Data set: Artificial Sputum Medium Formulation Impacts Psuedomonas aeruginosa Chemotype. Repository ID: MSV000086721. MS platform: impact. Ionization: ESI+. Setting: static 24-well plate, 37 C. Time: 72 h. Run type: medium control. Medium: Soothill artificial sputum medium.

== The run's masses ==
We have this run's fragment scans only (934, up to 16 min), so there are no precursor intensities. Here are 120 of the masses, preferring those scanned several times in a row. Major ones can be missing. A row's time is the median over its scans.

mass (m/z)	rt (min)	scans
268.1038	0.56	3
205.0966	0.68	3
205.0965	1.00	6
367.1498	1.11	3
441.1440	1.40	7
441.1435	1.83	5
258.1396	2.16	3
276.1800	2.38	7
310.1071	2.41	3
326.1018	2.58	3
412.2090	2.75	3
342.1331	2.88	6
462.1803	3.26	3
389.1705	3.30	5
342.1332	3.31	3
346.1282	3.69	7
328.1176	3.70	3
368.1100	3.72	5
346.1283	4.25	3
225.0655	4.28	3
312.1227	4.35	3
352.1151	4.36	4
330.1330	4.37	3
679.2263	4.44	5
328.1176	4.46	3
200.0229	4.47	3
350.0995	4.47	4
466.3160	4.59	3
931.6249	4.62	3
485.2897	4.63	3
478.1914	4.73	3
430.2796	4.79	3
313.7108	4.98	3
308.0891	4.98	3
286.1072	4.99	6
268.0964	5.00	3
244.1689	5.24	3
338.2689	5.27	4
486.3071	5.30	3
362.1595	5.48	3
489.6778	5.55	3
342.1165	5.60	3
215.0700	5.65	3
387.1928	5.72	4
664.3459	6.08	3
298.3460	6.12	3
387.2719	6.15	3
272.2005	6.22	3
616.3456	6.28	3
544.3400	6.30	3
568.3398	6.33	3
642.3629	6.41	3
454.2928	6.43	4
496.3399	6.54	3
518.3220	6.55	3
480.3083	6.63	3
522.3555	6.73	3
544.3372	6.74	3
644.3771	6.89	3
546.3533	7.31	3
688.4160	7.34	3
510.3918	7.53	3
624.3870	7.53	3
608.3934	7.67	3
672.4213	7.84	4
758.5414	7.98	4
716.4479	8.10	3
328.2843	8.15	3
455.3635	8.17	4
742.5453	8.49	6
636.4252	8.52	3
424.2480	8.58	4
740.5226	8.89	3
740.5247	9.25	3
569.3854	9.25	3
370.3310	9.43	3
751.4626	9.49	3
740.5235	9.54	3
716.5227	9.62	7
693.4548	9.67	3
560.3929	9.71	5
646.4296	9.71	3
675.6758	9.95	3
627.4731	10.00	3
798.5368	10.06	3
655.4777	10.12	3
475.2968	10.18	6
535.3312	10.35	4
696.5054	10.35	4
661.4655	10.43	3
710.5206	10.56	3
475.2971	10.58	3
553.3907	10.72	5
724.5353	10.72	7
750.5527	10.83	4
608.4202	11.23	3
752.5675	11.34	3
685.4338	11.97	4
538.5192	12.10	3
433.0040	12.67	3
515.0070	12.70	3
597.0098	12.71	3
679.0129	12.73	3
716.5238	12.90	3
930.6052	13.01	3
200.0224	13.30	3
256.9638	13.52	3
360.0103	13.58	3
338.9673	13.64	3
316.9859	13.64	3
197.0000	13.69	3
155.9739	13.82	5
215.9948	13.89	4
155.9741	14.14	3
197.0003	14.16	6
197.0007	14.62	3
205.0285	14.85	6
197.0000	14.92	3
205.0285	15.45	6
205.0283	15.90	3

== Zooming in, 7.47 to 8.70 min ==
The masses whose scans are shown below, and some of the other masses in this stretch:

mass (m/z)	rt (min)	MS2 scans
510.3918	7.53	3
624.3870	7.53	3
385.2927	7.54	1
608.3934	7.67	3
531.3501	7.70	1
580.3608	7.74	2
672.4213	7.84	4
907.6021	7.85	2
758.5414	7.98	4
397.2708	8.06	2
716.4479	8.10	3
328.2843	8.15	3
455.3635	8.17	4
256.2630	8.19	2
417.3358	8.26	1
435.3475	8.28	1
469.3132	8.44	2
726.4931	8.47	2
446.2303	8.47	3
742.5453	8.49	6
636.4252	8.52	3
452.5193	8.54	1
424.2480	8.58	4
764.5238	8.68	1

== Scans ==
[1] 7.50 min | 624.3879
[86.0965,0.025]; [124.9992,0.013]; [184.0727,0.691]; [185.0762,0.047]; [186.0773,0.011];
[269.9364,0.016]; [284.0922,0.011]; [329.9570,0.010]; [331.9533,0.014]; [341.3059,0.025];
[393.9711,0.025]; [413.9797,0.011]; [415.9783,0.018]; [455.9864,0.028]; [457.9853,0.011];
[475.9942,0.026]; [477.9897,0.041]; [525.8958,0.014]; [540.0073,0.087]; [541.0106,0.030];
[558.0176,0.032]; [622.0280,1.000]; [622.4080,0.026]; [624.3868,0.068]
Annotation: Ion formula probably C30H59NO10P+. Some main peaks are unassigned, so the spectrum may be mixed.

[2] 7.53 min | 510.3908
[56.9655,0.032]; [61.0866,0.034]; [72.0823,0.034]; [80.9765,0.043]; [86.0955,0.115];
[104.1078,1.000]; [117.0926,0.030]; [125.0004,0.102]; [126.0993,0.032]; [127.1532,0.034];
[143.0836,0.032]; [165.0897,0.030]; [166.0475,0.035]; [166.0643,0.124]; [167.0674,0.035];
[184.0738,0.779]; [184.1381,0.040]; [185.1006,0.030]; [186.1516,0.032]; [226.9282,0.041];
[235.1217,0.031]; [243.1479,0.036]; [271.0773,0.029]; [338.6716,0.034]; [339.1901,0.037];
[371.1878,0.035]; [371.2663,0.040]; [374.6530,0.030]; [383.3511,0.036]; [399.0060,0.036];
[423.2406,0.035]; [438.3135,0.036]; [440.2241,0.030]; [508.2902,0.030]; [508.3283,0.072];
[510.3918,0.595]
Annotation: C26H57NO6P+; most likely C26H56NO6P as [M+H]+. No structure assigned. This scan alone may not settle the call. Confidence 0.77.
Peaks:
- 510.3918: precursor
- 184.0738: C5H15NO4P+
- 125.0004: C2H6O4P+
- 104.1078: C5H14NO+
- 86.0955: C5H12N+

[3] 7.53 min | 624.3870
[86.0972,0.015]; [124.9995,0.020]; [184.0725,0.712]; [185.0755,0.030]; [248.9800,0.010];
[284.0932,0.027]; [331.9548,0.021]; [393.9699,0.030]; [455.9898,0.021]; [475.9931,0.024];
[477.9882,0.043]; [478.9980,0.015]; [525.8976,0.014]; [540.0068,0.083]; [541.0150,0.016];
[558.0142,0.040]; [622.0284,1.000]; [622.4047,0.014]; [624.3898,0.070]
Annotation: Ion formula probably C30H59NO10P+. Some main peaks are unassigned, so the spectrum may be mixed.

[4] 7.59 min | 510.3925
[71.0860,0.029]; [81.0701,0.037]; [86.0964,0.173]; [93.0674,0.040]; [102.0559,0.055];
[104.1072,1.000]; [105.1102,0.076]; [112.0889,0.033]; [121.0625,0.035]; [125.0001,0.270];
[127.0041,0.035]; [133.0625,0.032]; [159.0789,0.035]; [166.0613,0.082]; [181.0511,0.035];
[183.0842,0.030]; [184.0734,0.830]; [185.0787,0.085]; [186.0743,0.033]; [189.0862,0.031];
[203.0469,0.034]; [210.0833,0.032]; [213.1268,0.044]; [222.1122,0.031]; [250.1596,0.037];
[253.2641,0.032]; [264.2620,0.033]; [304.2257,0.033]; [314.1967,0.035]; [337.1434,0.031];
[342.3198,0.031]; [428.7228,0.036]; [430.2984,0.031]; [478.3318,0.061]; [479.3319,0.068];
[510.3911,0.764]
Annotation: Likely the lipid LPC O-18:0 (C26H56NO6P, [M+H]+). Confidence 0.74.
Peaks:
- 510.3911: precursor
- 213.1268: C15H17O+
- 184.0734: C5H15NO4P+
- 125.0001: C2H6O4P+
- 104.1072: C5H14NO+
- 86.0964: C5H12N+

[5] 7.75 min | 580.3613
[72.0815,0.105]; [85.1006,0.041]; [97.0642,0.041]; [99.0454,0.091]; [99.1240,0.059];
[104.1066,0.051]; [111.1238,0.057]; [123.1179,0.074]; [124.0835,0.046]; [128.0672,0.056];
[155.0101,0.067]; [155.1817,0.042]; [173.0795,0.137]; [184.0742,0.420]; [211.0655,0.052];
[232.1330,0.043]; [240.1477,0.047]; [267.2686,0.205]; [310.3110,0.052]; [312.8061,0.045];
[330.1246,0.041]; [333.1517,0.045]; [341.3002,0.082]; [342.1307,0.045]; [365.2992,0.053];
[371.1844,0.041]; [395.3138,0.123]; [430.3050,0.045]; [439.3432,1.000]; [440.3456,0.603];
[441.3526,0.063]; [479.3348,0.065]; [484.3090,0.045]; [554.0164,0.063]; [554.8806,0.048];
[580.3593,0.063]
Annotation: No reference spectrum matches. Formula: undetermined. Precursor loses C2H8NO4P to 439.3432. By mass alone: 104.1066 C5H14NO+.

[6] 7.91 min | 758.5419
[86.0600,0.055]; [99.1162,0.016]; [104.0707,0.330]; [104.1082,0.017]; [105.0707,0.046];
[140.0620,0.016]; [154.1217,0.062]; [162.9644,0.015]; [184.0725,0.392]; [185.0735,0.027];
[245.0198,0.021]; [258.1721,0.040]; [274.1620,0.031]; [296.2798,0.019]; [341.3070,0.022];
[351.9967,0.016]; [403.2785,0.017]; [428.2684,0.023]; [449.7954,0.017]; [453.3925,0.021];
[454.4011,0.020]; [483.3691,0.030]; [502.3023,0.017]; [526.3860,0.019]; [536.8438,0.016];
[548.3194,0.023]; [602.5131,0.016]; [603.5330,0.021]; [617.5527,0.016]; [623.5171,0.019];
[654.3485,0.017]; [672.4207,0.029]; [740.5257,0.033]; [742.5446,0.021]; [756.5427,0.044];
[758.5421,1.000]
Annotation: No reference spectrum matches. Formula: undetermined. By mass alone: 104.0707 C4H10NO2+, 86.0600 C4H8NO+.

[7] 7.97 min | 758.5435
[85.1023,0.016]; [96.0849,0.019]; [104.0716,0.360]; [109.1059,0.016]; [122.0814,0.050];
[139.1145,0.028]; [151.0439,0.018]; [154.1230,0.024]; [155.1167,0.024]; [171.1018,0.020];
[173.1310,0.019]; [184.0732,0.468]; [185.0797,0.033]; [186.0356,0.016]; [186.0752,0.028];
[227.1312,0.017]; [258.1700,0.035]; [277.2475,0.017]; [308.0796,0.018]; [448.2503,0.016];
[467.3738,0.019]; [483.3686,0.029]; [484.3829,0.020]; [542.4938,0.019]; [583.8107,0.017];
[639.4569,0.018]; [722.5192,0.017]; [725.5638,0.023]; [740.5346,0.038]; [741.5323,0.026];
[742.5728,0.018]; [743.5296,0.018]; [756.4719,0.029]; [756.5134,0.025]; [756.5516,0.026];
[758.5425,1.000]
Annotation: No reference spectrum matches. Formula: undetermined. By mass alone: 154.1230 C9H16NO+, 122.0814 C4H12NO3+.

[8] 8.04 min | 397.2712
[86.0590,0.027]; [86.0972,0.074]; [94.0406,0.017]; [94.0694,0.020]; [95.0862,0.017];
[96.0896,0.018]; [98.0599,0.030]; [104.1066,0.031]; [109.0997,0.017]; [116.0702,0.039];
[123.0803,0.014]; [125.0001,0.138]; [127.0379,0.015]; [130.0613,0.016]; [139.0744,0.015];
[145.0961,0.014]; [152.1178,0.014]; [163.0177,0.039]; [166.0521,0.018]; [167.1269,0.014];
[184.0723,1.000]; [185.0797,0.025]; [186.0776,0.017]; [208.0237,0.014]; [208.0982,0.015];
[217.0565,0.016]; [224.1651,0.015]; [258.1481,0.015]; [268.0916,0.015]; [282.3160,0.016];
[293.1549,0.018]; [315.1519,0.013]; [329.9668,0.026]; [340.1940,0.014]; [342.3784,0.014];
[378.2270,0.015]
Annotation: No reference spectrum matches. Tentative formulas, best first: C19H42O6P+, score 0.19.

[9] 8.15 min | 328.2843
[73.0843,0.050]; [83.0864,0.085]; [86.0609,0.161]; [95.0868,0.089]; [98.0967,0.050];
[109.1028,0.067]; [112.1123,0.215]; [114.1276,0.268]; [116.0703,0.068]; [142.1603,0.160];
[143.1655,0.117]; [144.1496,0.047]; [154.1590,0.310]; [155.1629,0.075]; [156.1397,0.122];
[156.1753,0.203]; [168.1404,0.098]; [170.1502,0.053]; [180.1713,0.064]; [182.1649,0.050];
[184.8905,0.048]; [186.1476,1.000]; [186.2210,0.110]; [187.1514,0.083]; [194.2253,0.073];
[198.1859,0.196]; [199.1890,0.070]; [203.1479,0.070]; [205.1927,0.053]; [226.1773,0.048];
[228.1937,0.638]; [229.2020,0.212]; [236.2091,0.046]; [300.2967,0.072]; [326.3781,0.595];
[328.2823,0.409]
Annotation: Composition C19H38NO3+; not identified further. This scan alone may not settle the call.

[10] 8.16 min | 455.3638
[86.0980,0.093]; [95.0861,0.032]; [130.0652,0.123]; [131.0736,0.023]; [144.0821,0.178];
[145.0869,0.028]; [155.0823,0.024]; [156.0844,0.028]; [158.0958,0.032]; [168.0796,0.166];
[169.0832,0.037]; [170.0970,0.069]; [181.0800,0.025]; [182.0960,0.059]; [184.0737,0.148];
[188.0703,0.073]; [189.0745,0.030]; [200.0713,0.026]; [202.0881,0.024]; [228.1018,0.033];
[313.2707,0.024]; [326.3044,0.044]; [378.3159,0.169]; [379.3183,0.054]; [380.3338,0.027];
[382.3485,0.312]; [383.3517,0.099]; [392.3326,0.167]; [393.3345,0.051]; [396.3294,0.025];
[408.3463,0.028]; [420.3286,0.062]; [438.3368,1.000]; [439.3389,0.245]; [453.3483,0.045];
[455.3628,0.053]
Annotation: Ion formula probably C29H47N2O2+. This scan alone may not settle the call. Confidence 0.74.
Peaks:
- 455.3628: precursor
- 438.3368: C29H44NO2+
- 378.3159: C27H40N+
- 326.3044: C20H40NO2+
- 188.0703: C11H10NO2+
- 182.0960: C13H12N+
- 170.0970: C12H12N+
- 168.0796: C12H10N+
- 130.0652: C9H8N+

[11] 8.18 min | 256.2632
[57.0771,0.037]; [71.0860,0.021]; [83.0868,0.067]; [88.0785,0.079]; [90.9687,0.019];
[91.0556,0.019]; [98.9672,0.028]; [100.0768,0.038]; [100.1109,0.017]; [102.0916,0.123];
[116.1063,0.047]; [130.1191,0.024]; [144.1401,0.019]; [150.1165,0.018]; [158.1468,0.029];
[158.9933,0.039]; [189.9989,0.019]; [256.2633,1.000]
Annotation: C16H34NO+; most likely C16H33NO as [M+H]+. No structure assigned.

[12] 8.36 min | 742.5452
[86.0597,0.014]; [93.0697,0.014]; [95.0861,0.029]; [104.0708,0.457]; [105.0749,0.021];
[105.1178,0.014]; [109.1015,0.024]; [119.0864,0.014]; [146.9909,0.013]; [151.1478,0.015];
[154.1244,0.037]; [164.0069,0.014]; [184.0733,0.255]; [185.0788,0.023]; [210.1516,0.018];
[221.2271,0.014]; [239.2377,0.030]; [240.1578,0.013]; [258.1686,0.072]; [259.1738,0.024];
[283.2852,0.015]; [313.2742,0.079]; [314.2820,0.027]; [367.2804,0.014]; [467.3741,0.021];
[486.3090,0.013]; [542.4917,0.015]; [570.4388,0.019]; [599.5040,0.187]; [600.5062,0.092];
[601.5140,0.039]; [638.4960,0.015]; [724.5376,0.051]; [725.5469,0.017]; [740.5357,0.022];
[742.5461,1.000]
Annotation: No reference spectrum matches. Formula: undetermined. By mass alone: 109.1015 C8H13+, 104.0708 C4H10NO2+, 95.0861 C7H11+.

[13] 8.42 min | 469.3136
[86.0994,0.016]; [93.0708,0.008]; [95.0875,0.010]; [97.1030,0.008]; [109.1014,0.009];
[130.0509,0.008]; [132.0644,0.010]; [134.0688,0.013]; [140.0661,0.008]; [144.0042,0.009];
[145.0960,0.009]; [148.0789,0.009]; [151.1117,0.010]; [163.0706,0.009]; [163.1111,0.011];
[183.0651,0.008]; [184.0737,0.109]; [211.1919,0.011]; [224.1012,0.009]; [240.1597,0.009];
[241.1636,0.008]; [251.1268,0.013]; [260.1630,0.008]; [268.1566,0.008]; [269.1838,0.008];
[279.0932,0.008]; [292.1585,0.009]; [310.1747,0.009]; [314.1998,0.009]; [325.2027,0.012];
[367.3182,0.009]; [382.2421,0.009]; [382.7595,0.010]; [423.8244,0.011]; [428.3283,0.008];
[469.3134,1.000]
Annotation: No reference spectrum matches. Formula: undetermined. By mass alone: 151.1117 C10H15O+, 109.1014 C8H13+.

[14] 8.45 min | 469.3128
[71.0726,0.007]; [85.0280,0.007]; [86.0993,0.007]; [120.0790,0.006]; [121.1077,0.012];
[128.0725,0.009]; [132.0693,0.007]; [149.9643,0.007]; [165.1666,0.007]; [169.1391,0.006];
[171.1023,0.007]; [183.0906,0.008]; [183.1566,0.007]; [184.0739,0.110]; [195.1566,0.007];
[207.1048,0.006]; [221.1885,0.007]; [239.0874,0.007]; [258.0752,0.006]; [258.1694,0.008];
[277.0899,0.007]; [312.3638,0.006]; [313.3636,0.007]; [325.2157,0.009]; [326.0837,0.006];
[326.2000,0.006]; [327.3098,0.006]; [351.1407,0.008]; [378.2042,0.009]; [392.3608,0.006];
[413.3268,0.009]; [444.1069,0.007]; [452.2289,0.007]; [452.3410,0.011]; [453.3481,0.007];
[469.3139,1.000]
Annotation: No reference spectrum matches. Formula: undetermined. By mass alone: 85.0280 C4H5O2+.

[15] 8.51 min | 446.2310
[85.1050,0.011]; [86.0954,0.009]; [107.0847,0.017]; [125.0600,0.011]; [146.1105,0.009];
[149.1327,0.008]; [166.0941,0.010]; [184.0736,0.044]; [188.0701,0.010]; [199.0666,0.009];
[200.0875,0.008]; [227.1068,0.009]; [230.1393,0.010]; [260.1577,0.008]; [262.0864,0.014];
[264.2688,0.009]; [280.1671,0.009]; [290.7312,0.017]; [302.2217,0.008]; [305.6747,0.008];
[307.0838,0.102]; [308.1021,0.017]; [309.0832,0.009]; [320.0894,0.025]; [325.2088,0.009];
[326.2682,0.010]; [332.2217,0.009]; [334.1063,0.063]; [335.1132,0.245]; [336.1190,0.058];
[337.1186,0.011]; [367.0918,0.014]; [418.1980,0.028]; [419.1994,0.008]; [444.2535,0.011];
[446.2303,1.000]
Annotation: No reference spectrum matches. Tentative formulas, best first: C20H36N3O6S+, score 0.18. By mass alone: 107.0847 C8H11+.

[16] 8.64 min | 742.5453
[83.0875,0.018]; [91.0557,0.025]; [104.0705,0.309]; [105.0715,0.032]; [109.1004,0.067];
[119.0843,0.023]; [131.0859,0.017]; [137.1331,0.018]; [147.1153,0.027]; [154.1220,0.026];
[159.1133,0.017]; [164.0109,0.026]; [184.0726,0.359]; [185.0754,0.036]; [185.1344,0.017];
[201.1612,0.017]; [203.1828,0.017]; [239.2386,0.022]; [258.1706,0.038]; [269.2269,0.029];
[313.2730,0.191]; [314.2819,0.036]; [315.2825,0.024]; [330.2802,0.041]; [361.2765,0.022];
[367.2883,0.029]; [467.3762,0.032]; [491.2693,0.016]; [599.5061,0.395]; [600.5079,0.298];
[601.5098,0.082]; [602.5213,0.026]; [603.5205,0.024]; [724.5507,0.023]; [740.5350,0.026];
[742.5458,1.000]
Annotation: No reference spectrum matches. Formula: undetermined. By mass alone: 109.1004 C8H13+, 104.0705 C4H10NO2+.

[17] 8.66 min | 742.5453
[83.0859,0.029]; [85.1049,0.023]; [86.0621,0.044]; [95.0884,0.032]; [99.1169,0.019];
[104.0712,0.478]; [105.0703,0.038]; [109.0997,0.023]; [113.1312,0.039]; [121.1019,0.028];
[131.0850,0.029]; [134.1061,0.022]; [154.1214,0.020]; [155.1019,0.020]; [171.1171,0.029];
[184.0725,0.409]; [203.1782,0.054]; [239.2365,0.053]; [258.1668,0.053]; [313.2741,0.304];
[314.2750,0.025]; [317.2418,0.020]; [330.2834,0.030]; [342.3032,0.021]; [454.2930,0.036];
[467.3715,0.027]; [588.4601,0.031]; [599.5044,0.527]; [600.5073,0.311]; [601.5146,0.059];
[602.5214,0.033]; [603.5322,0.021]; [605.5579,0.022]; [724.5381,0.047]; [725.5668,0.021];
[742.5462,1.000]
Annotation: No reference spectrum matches. Formula: undetermined. By mass alone: 171.1171 C13H15+, 131.0850 C10H11+, 105.0703 C8H9+, 83.0859 C6H11+.

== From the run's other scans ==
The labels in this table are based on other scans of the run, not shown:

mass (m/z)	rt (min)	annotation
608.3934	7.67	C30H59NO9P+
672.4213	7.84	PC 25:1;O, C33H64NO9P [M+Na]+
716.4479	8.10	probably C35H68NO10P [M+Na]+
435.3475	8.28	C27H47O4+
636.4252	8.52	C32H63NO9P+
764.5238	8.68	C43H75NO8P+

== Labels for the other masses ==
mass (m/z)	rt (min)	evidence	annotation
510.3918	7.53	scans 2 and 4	likely LPC O-18:0, C26H56NO6P [M+H]+
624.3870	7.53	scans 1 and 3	tentatively C30H59NO10P+ (the spectrum may be mixed)
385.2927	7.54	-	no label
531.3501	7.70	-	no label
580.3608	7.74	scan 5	no label
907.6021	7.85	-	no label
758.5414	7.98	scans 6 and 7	no label
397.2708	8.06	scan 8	no label
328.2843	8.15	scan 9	probably C19H38NO3+
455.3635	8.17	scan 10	tentatively C29H47N2O2+
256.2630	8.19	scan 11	probably C16H33NO [M+H]+
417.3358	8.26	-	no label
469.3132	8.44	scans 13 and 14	no label
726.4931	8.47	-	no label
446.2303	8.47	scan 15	no label
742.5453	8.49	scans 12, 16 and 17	no label
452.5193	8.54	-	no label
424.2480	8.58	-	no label